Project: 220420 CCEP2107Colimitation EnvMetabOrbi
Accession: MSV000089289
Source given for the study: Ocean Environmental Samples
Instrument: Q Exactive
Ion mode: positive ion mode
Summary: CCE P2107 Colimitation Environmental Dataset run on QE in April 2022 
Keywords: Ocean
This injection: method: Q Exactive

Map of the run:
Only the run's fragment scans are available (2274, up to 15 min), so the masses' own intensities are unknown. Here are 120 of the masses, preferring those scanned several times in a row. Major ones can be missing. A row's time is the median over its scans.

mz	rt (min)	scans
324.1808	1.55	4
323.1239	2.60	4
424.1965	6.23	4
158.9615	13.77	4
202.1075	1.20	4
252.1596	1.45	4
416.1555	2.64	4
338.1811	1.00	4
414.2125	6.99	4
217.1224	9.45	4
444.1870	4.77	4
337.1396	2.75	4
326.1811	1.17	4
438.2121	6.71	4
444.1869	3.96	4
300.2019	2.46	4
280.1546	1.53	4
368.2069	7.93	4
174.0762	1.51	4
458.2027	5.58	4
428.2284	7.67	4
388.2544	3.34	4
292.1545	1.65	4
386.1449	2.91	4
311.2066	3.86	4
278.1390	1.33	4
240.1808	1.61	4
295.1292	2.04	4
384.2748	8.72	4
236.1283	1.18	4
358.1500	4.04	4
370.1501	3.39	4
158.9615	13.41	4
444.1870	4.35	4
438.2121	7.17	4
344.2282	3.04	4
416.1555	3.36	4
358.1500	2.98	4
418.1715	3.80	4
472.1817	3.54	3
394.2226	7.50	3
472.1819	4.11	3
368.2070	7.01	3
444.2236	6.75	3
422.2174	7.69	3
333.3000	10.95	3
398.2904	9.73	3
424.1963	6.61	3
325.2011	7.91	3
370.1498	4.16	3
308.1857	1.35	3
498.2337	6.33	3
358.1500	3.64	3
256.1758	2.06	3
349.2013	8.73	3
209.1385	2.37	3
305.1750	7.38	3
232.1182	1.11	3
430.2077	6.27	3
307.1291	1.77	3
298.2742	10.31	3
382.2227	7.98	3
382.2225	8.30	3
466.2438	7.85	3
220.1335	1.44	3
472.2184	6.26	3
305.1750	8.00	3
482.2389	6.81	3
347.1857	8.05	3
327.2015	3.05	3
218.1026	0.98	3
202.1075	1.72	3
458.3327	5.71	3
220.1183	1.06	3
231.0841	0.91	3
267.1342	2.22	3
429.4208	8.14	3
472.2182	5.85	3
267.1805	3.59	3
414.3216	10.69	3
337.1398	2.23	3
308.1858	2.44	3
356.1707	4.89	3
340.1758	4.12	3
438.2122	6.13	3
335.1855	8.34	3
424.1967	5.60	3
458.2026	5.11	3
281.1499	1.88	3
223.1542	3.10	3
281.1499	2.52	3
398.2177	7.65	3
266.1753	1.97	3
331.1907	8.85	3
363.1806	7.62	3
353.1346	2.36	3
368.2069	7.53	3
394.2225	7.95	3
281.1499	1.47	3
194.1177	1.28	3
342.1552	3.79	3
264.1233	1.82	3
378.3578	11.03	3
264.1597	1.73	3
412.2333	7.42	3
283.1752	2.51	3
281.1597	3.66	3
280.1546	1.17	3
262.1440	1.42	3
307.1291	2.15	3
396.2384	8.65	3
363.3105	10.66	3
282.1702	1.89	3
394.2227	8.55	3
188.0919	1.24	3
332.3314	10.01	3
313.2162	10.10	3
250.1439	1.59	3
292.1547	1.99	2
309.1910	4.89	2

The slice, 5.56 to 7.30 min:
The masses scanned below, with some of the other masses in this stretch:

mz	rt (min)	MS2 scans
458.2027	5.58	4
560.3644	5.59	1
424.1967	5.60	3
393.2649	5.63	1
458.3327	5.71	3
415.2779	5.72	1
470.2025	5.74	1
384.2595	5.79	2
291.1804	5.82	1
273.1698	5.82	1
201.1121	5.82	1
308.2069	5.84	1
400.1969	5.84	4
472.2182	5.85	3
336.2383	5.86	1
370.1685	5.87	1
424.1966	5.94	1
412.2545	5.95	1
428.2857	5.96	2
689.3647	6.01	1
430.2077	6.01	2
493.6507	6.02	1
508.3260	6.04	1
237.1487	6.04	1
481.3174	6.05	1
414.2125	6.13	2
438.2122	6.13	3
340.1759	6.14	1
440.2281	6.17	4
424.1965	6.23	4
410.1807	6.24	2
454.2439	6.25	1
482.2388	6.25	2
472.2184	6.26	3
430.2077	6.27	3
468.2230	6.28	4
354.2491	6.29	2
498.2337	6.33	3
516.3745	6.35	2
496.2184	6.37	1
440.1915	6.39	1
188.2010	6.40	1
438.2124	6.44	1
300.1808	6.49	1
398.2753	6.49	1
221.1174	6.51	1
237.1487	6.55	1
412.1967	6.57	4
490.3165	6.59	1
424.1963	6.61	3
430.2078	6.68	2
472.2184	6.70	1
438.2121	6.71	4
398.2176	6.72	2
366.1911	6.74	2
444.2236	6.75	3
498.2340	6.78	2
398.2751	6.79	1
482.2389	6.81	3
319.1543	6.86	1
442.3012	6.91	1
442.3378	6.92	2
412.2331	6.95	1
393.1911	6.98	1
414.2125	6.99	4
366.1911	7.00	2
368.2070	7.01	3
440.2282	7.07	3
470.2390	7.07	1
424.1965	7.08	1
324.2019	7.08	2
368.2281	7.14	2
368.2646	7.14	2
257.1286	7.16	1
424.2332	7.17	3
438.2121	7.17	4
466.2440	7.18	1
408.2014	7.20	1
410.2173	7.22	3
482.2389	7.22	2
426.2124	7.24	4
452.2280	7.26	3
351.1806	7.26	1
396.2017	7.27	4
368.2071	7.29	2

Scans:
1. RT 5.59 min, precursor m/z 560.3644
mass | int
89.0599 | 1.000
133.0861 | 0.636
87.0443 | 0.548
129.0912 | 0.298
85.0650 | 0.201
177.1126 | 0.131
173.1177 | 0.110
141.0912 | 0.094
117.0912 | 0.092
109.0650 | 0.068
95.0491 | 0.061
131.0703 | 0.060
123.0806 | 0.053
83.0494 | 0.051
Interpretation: [M+NH4]+ of C25H50O12; best candidate, uncertain: C=CCOCCOCCOCCOCCOCCOCCOCCOCCOCCOCCOCCO.
Possible structures for C25H50O12 [M+NH4]+ (probability):
C=CCOCCOCCOCCOCCOCCOCCOCCOCCOCCOCCOCCO, p=60%
not listed, p=40%
Peak formulas, by exact mass:
m/z 177.1126 C8H17O4+
m/z 173.1177 C9H17O3+
m/z 141.0912 C8H13O2+
m/z 133.0861 C6H13O3+
m/z 131.0703 C6H11O3+
m/z 129.0912 C7H13O2+
m/z 123.0806 C8H11O+
m/z 117.0912 C6H13O2+
m/z 109.0650 C7H9O+
m/z 95.0491 C6H7O+
m/z 89.0599 C4H9O2+
m/z 87.0443 C4H7O2+
m/z 85.0650 C5H9O+
m/z 83.0494 C5H7O+

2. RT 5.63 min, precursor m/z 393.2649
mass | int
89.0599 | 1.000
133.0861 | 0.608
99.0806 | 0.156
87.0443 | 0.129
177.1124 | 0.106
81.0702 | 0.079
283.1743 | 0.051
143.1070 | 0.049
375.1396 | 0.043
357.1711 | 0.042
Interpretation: Ion formula probably C23H37O5+.
Peak formulas, by exact mass:
m/z 143.1070 C8H15O2+
m/z 99.0806 C6H11O+
m/z 87.0443 C4H7O2+
m/z 81.0702 C6H9+

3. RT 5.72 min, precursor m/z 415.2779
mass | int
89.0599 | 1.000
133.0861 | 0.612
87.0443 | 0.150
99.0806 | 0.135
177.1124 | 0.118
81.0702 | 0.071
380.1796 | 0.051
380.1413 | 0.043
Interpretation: By mass alone: 133.0861 C6H13O3+, 99.0806 C6H11O+, 89.0599 C4H9O2+, 87.0443 C4H7O2+, 81.0702 C6H9+. Possible markers: 133.0861 (polyethylene glycol unit), 89.0599 (polyethylene glycol unit).

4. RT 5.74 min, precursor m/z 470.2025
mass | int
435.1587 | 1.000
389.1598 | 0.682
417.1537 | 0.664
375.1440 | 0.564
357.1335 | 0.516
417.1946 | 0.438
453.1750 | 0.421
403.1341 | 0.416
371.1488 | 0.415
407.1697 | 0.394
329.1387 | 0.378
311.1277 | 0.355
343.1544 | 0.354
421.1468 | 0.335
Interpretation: Likely formula C22H28O10 ([M+NH4]+, ion C22H32NO10+).
Peak formulas, by exact mass:
m/z 453.1750 C22H29O10+ (NH3 lost)
m/z 417.1537 C22H25O8+ (2 H2O + NH3 lost)
m/z 407.1697 C21H27O8+ (CH5NO2 lost)
m/z 389.1598 C21H25O7+
m/z 375.1440 C20H23O7+
m/z 371.1488 C21H23O6+
m/z 357.1335 C20H21O6+
m/z 343.1544 C20H23O5+
m/z 329.1387 C19H21O5+
m/z 311.1277 C19H19O4+

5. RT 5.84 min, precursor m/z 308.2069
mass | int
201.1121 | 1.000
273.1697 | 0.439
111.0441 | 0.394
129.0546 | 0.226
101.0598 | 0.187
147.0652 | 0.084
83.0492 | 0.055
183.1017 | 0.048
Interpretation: Composition C14H30NO6+; not identified further.
Peak formulas, by exact mass:
m/z 273.1697 C14H25O5+ (H2O + NH3 lost)
m/z 147.0652 C6H11O4+
m/z 129.0546 C6H9O3+
m/z 111.0441 C6H7O2+
m/z 101.0598 C5H9O2+
m/z 83.0492 C5H7O+

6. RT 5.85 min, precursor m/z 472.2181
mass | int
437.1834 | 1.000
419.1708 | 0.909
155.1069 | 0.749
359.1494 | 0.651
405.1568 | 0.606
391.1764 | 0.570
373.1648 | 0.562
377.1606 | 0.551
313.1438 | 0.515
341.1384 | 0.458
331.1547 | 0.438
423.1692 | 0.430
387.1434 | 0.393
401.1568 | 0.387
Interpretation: Composition C22H34NO10+; not identified further.
Peak formulas, by exact mass:
m/z 419.1708 C22H27O8+ (2 H2O + NH3 lost)
m/z 391.1764 C21H27O7+
m/z 387.1434 C21H23O7+
m/z 377.1606 C20H25O7+
m/z 373.1648 C21H25O6+
m/z 359.1494 C20H23O6+
m/z 341.1384 C20H21O5+
m/z 331.1547 C19H23O5+
m/z 313.1438 C19H21O4+
m/z 155.1069 C9H15O2+

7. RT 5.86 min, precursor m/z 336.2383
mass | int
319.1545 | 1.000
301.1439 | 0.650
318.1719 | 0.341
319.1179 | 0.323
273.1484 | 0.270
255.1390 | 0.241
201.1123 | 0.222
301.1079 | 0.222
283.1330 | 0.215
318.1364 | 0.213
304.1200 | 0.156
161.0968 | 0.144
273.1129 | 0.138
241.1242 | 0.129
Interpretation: Ion formula probably C16H34NO6+. Another ion of the same compound would help confirm this. Much of the strong signal is not assigned to this ion.

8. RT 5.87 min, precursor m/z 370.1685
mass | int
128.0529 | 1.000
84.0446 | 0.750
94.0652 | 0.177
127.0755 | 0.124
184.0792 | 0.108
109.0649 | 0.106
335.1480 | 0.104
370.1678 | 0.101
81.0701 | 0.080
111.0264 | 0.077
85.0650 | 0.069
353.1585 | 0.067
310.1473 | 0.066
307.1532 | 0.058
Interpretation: Likely formula C18H27NO5S ([M+H]+, ion C18H28NO5S+).
Peak formulas, by exact mass:
m/z 370.1678 precursor
m/z 310.1473 C16H24NO3S+ (C2H4O2 lost)
m/z 184.0792 C9H14NOS+
m/z 128.0529 C6H10NS+
m/z 127.0755 C7H11O2+
m/z 111.0264 C6H7S+
m/z 109.0649 C7H9O+
m/z 94.0652 C6H8N+
m/z 85.0650 C5H9O+
m/z 84.0446 C4H6NO+
m/z 81.0701 C6H9+

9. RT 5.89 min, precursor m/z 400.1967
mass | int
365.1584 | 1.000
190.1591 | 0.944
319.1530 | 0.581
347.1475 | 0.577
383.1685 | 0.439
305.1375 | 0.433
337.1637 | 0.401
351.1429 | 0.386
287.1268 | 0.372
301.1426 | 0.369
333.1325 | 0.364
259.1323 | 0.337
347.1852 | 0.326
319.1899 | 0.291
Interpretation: Composition C19H30NO8+; not identified further.

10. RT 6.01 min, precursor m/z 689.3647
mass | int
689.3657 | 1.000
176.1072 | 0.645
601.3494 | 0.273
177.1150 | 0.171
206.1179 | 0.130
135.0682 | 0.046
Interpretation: Tentative formulas, best first: C36H53N2O11+, score 0.28.

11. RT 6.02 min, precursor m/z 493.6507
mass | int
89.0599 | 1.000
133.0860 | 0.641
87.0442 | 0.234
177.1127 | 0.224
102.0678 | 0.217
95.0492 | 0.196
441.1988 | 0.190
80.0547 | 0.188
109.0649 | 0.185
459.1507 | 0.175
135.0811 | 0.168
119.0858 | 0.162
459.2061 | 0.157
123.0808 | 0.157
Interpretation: By mass alone: 133.0860 C6H13O3+, 123.0808 C8H11O+, 119.0858 C9H11+, 109.0649 C7H9O+, 95.0492 C6H7O+, 89.0599 C4H9O2+, 87.0442 C4H7O2+. Possible markers: 133.0860 (polyethylene glycol unit), 89.0599 (polyethylene glycol unit).

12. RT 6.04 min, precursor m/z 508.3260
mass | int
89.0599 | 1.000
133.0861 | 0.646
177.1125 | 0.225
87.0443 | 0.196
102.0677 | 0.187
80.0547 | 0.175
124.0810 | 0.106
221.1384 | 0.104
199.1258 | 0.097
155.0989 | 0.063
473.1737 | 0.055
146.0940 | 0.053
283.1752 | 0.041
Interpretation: Ion formula probably C28H46NO7+. This scan alone may not settle the call.
Peak formulas, by exact mass:
m/z 283.1752 C12H27O7+
m/z 87.0443 C4H7O2+

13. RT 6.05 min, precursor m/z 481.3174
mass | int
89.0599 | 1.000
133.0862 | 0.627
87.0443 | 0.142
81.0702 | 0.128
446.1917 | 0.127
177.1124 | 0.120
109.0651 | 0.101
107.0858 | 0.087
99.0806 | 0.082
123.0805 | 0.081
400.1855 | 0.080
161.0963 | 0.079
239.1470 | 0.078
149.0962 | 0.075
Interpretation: Tentative formulas, best first: C27H45O7+, score 0.21. By mass alone: 149.0962 C10H13O+, 133.0862 C6H13O3+, 123.0805 C8H11O+, 109.0651 C7H9O+, 107.0858 C8H11+, 99.0806 C6H11O+, 89.0599 C4H9O2+, 87.0443 C4H7O2+, 81.0702 C6H9+. Possible markers: 133.0862 (polyethylene glycol unit), 89.0599 (polyethylene glycol unit).

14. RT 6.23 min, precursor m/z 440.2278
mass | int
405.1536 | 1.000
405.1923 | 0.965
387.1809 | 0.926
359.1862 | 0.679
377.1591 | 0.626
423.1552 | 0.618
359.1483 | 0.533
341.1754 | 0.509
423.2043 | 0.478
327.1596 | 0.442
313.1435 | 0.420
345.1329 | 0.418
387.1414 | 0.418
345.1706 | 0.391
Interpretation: Likely formula C22H30O8 ([M+NH4]+, ion C22H34NO8+).
Peak formulas, by exact mass:
m/z 405.1923 C22H29O7+ (H2O + NH3 lost)
m/z 387.1809 C22H27O6+ (2 H2O + NH3 lost)
m/z 377.1591 C20H25O7+
m/z 359.1862 C21H27O5+
m/z 359.1483 C20H23O6+
m/z 345.1706 C20H25O5+
m/z 345.1329 C19H21O6+
m/z 341.1754 C21H25O4+
m/z 327.1596 C20H23O4+
m/z 313.1435 C19H21O4+

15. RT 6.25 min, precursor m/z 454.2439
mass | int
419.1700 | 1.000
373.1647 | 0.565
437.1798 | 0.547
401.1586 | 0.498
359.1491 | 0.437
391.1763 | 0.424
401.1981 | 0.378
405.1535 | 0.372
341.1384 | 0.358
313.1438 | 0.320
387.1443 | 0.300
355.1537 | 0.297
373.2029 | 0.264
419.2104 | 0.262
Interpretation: Composition C23H36NO8+; not identified further. This scan alone may not settle the call. Much of the strong signal is not assigned to this ion.

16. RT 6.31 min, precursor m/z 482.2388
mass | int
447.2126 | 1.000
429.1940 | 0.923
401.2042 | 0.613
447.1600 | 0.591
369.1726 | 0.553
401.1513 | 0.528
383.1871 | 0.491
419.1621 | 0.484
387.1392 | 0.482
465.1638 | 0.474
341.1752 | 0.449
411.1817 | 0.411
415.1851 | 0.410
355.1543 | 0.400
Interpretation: Composition C24H36NO9+; not identified further.

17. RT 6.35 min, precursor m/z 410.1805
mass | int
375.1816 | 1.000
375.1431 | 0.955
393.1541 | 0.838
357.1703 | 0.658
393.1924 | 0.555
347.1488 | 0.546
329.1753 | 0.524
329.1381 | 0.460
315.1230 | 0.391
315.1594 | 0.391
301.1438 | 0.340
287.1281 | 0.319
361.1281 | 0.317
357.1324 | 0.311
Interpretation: Likely formula C20H24O8 ([M+NH4]+, ion C20H28NO8+).
Peak formulas, by exact mass:
m/z 393.1541 C20H25O8+ (NH3 lost)
m/z 375.1431 C20H23O7+ (H2O + NH3 lost)
m/z 361.1281 C19H21O7+
m/z 347.1488 C19H23O6+ (CH5NO2 lost)
m/z 329.1381 C19H21O5+
m/z 315.1594 C19H23O4+ (CH5NO4 lost)
m/z 315.1230 C18H19O5+
m/z 301.1438 C18H21O4+
m/z 287.1281 C17H19O4+

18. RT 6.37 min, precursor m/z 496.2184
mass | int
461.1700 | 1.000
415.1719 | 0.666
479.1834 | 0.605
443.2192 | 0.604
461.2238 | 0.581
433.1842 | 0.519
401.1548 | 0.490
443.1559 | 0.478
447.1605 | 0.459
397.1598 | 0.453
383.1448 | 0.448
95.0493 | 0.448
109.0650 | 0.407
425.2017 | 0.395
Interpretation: Composition C24H34NO10+; not identified further.

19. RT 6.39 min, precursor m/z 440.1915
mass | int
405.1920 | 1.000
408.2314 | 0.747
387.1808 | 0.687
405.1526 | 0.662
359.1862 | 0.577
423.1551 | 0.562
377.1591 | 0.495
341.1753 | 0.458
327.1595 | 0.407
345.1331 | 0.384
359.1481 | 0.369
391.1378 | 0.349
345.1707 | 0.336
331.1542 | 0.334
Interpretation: Likely formula C21H26O9 ([M+NH4]+, ion C21H30NO9+).

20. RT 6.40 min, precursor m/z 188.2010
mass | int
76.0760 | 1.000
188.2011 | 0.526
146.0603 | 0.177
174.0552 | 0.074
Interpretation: Likely formula C11H25NO ([M+H]+, ion C11H26NO+).
Possible structures for C11H25NO [M+H]+ (probability):
3-(octan-3-ylamino)propan-1-ol, CCCCCC(CC)NCCCO, p=12%
CCCCC(CC)COCCCN, p=4%
not listed, p=84%
Peak formulas, by exact mass:
m/z 188.2011 precursor
m/z 76.0760 C3H10NO+

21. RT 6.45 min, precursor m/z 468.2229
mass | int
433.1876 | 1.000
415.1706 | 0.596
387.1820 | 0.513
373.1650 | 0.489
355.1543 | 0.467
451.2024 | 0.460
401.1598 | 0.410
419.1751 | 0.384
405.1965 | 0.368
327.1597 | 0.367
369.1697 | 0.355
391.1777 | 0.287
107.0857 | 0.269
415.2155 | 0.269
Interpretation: Likely formula C23H30O9 ([M+NH4]+, ion C23H34NO9+).
Peak formulas, by exact mass:
m/z 401.1598 C22H25O7+
m/z 373.1650 C21H25O6+
m/z 369.1697 C22H25O5+
m/z 355.1543 C21H23O5+
m/z 327.1597 C20H23O4+
m/z 107.0857 C8H11+

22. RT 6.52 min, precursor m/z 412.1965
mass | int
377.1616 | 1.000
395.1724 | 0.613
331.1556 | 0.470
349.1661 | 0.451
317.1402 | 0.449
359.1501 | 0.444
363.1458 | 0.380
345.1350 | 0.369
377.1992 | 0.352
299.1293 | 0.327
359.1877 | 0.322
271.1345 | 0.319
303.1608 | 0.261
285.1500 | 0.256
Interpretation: Likely formula C20H26O8 ([M+NH4]+, ion C20H30NO8+).

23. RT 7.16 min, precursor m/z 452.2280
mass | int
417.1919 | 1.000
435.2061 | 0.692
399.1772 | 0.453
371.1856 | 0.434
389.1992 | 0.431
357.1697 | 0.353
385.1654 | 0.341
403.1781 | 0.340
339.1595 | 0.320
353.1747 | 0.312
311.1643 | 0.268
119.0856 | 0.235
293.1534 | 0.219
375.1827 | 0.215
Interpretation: Likely formula C23H30O8 ([M+NH4]+, ion C23H34NO8+).
Peak formulas, by exact mass:
m/z 417.1919 C23H29O7+ (H2O + NH3 lost)
m/z 385.1654 C22H25O6+
m/z 371.1856 C22H27O5+
m/z 357.1697 C21H25O5+
m/z 353.1747 C22H25O4+
m/z 339.1595 C21H23O4+
m/z 311.1643 C20H23O3+
m/z 293.1534 C20H21O2+
m/z 119.0856 C9H11+

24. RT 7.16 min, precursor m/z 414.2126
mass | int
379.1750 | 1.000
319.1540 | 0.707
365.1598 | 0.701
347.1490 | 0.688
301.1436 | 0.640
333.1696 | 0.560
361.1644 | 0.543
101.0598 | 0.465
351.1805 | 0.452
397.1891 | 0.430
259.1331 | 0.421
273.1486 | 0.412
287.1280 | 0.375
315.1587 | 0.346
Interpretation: Likely formula C20H28O8 ([M+NH4]+, ion C20H32NO8+).
Peak formulas, by exact mass:
m/z 379.1750 C20H27O7+ (H2O + NH3 lost)
m/z 365.1598 C19H25O7+
m/z 361.1644 C20H25O6+ (2 H2O + NH3 lost)
m/z 351.1805 C19H27O6+ (CH5NO2 lost)
m/z 347.1490 C19H23O6+
m/z 333.1696 C19H25O5+
m/z 319.1540 C18H23O5+
m/z 315.1587 C19H23O4+
m/z 301.1436 C18H21O4+
m/z 287.1280 C17H19O4+
m/z 273.1486 C17H21O3+
m/z 101.0598 C5H9O2+

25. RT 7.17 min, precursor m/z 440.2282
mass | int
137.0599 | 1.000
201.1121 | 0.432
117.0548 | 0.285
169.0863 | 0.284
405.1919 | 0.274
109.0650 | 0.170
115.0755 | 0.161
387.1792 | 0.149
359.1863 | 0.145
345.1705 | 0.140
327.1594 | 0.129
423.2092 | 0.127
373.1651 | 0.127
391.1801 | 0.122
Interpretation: Likely formula C22H30O8 ([M+NH4]+, ion C22H34NO8+).
Peak formulas, by exact mass:
m/z 405.1919 C22H29O7+ (H2O + NH3 lost)
m/z 373.1651 C21H25O6+
m/z 359.1863 C21H27O5+
m/z 345.1705 C20H25O5+
m/z 327.1594 C20H23O4+
m/z 201.1121 C10H17O4+
m/z 169.0863 C9H13O3+
m/z 137.0599 C8H9O2+
m/z 117.0548 C5H9O3+
m/z 115.0755 C6H11O2+
m/z 109.0650 C7H9O+

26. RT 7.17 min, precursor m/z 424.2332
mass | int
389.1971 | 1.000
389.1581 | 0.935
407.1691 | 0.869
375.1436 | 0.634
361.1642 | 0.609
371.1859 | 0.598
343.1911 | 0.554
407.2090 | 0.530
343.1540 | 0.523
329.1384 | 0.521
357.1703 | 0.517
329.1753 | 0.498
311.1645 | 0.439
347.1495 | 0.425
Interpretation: Likely formula C22H30O7 ([M+NH4]+, ion C22H34NO7+).
Peak formulas, by exact mass:
m/z 389.1971 C22H29O6+ (H2O + NH3 lost)
m/z 371.1859 C22H27O5+ (2 H2O + NH3 lost)
m/z 361.1642 C20H25O6+
m/z 357.1703 C21H25O5+
m/z 347.1495 C19H23O6+
m/z 343.1911 C21H27O4+
m/z 343.1540 C20H23O5+
m/z 329.1753 C20H25O4+
m/z 329.1384 C19H21O5+
m/z 311.1645 C20H23O3+

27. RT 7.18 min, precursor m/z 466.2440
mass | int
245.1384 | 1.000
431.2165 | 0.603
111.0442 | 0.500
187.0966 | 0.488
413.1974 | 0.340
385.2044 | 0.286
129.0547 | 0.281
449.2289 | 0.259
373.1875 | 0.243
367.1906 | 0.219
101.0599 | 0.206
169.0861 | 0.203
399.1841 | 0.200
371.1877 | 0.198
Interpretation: Likely formula C24H32O8 ([M+NH4]+, ion C24H36NO8+).
Peak formulas, by exact mass:
m/z 413.1974 C24H29O6+ (2 H2O + NH3 lost)
m/z 367.1906 C23H27O4+
m/z 245.1384 C12H21O5+
m/z 187.0966 C9H15O4+
m/z 169.0861 C9H13O3+
m/z 129.0547 C6H9O3+
m/z 111.0442 C6H7O2+
m/z 101.0599 C5H9O2+

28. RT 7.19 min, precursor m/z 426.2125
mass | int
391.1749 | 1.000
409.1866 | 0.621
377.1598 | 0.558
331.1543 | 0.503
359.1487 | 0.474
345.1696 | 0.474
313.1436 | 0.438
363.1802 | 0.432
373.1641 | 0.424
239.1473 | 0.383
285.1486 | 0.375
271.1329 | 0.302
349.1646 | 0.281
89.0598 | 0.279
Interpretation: Likely formula C21H28O8 ([M+NH4]+, ion C21H32NO8+).
Peak formulas, by exact mass:
m/z 409.1866 C21H29O8+ (NH3 lost)
m/z 391.1749 C21H27O7+ (H2O + NH3 lost)
m/z 377.1598 C20H25O7+
m/z 373.1641 C21H25O6+ (2 H2O + NH3 lost)
m/z 363.1802 C20H27O6+ (CH5NO2 lost)
m/z 359.1487 C20H23O6+
m/z 349.1646 C19H25O6+ (C2H7NO2 lost)
m/z 345.1696 C20H25O5+
m/z 331.1543 C19H23O5+
m/z 313.1436 C19H21O4+
m/z 285.1486 C18H21O3+
m/z 89.0598 C4H9O2+

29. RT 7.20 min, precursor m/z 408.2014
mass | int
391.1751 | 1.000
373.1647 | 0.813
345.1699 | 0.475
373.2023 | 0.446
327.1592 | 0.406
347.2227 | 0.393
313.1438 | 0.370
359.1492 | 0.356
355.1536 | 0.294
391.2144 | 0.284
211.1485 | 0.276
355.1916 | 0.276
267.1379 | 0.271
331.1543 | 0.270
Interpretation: Likely formula C21H26O7 ([M+NH4]+, ion C21H30NO7+).
Peak formulas, by exact mass:
m/z 391.1751 C21H27O7+ (NH3 lost)
m/z 373.1647 C21H25O6+ (H2O + NH3 lost)
m/z 359.1492 C20H23O6+
m/z 355.1536 C21H23O5+ (2 H2O + NH3 lost)
m/z 345.1699 C20H25O5+ (CH5NO2 lost)
m/z 331.1543 C19H23O5+ (C2H7NO2 lost)
m/z 327.1592 C20H23O4+
m/z 313.1438 C19H21O4+
m/z 267.1379 C18H19O2+
m/z 211.1485 C16H19+

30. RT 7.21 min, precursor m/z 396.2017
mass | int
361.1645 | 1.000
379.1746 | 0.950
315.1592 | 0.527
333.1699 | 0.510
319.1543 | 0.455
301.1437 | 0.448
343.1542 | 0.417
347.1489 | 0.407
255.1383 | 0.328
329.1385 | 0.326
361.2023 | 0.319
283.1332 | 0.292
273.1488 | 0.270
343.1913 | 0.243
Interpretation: Likely formula C20H26O7 ([M+NH4]+, ion C20H30NO7+).
Peak formulas, by exact mass:
m/z 379.1746 C20H27O7+ (NH3 lost)
m/z 361.1645 C20H25O6+ (H2O + NH3 lost)
m/z 347.1489 C19H23O6+
m/z 343.1542 C20H23O5+ (2 H2O + NH3 lost)
m/z 333.1699 C19H25O5+ (CH5NO2 lost)
m/z 329.1385 C19H21O5+
m/z 319.1543 C18H23O5+ (C2H7NO2 lost)
m/z 315.1592 C19H23O4+
m/z 301.1437 C18H21O4+
m/z 283.1332 C18H19O3+
m/z 273.1488 C17H21O3+
m/z 255.1383 C17H19O2+

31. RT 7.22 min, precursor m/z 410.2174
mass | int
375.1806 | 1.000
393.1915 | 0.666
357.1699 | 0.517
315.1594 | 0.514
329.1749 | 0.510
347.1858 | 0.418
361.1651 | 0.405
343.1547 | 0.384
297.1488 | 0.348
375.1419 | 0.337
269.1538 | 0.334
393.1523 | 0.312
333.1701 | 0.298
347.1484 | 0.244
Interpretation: Likely formula C21H28O7 ([M+NH4]+, ion C21H32NO7+).
Peak formulas, by exact mass:
m/z 393.1915 C21H29O7+ (NH3 lost)
m/z 375.1806 C21H27O6+ (H2O + NH3 lost)
m/z 361.1651 C20H25O6+
m/z 357.1699 C21H25O5+ (2 H2O + NH3 lost)
m/z 347.1858 C20H27O5+ (CH5NO2 lost)
m/z 347.1484 C19H23O6+
m/z 343.1547 C20H23O5+
m/z 333.1701 C19H25O5+ (C2H7NO2 lost)
m/z 329.1749 C20H25O4+
m/z 315.1594 C19H23O4+
m/z 297.1488 C19H21O3+
m/z 269.1538 C18H21O2+

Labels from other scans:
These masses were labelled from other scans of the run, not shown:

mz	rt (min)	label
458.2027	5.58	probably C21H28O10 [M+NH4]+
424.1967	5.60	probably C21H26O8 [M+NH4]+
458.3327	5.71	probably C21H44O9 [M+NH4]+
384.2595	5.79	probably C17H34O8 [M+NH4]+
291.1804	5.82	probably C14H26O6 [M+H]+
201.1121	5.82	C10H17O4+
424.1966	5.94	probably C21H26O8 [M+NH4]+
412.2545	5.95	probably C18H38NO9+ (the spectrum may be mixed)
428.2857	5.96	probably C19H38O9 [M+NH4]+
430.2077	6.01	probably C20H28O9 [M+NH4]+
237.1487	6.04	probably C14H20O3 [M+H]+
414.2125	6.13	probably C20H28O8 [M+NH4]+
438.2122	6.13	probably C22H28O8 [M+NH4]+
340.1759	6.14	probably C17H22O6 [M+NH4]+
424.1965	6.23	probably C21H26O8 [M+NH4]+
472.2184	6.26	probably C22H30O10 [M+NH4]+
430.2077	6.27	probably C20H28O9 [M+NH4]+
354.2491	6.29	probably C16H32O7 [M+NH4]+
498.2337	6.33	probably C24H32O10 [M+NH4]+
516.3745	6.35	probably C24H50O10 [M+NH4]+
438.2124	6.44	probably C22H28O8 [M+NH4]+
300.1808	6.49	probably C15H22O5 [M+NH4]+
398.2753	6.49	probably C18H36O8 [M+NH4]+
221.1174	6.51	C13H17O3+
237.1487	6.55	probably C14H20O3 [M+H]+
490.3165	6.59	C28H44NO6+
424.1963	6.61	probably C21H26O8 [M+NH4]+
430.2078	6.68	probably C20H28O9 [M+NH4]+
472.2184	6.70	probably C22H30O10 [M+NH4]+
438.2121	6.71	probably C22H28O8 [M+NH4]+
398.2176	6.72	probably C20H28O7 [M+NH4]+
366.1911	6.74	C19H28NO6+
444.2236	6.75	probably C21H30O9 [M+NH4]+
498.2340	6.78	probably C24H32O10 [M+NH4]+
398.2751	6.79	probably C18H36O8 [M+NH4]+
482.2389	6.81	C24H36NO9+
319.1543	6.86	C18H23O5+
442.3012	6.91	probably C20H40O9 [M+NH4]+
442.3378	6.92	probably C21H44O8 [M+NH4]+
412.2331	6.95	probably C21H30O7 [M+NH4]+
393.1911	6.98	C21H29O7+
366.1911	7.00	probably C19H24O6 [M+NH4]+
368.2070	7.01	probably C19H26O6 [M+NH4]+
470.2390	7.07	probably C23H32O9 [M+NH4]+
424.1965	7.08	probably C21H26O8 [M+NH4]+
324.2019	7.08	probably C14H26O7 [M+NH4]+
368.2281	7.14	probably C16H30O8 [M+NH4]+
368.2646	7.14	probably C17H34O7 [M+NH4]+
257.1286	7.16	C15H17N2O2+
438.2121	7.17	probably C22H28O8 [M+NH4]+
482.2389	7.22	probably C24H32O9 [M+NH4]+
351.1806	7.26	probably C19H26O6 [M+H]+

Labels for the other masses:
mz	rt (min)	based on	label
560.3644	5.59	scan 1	tentatively C=CCOCCOCCOCCOCCOCCOCCOCCOCCOCCOCCOCCO, C25H50O12 [M+NH4]+, usually a lab contaminant
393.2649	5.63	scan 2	tentatively C23H37O5+
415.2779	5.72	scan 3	unassigned
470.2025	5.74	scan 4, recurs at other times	probably C22H28O10 [M+NH4]+ (perhaps background, or a peak's tail)
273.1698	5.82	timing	probably [M+H-H2O]+ of the molecule that gives 291.1804 (C14H26O6)
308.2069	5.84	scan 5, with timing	probably [M+NH4]+ of the molecule that gives 291.1804 (C14H26O6)
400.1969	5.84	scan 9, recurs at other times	probably C19H30NO8+ (perhaps background, or a peak's tail)
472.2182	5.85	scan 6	C22H34NO10+
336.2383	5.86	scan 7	tentatively C16H34NO6+ (the spectrum may be mixed)
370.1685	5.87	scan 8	probably C18H27NO5S [M+H]+
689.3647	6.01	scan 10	unassigned
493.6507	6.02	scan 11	unassigned
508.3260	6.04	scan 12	tentatively C28H46NO7+
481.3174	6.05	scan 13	unassigned
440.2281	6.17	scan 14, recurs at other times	probably C22H30O8 [M+NH4]+ (perhaps background, or a peak's tail)
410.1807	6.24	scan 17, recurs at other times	probably C20H24O8 [M+NH4]+ (perhaps background, or a peak's tail)
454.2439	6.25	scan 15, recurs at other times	probably C23H36NO8+ (the spectrum may be mixed) (perhaps background, or a peak's tail)
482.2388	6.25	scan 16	probably C24H36NO9+
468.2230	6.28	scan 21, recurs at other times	probably C23H30O9 [M+NH4]+ (perhaps background, or a peak's tail)
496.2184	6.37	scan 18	probably C24H34NO10+
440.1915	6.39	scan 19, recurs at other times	probably C21H26O9 [M+NH4]+ (perhaps background, or a peak's tail)
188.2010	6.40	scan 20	probably C11H25NO [M+H]+
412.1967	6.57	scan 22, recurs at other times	probably C20H26O8 [M+NH4]+ (perhaps background, or a peak's tail)
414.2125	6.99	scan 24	probably C20H28O8 [M+NH4]+
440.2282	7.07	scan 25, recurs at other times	probably C22H30O8 [M+NH4]+ (perhaps background, or a peak's tail)
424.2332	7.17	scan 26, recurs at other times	probably C22H30O7 [M+NH4]+ (perhaps background, or a peak's tail)
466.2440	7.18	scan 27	probably C24H32O8 [M+NH4]+
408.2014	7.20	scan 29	probably C21H26O7 [M+NH4]+
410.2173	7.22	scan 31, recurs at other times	probably C21H28O7 [M+NH4]+ (perhaps background, or a peak's tail)
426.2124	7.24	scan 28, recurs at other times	probably C21H28O8 [M+NH4]+ (perhaps background, or a peak's tail)
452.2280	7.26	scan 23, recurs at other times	probably C23H30O8 [M+NH4]+ (perhaps background, or a peak's tail)
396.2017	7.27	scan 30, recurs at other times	probably C20H26O7 [M+NH4]+ (perhaps background, or a peak's tail)
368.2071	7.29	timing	probably [M+NH4]+ of the molecule that gives 351.1806 (C19H26O6)

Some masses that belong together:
- At 5.82 min, 3 masses probably come from one molecule, C14H26O6: 291.1804 [M+H]+, 308.2069 [M+NH4]+ and 273.1698 [M+H-H2O]+.
- At 7.26 min, 2 masses probably come from one molecule, C19H26O6: 351.1806 [M+H]+ and 368.2071 [M+NH4]+.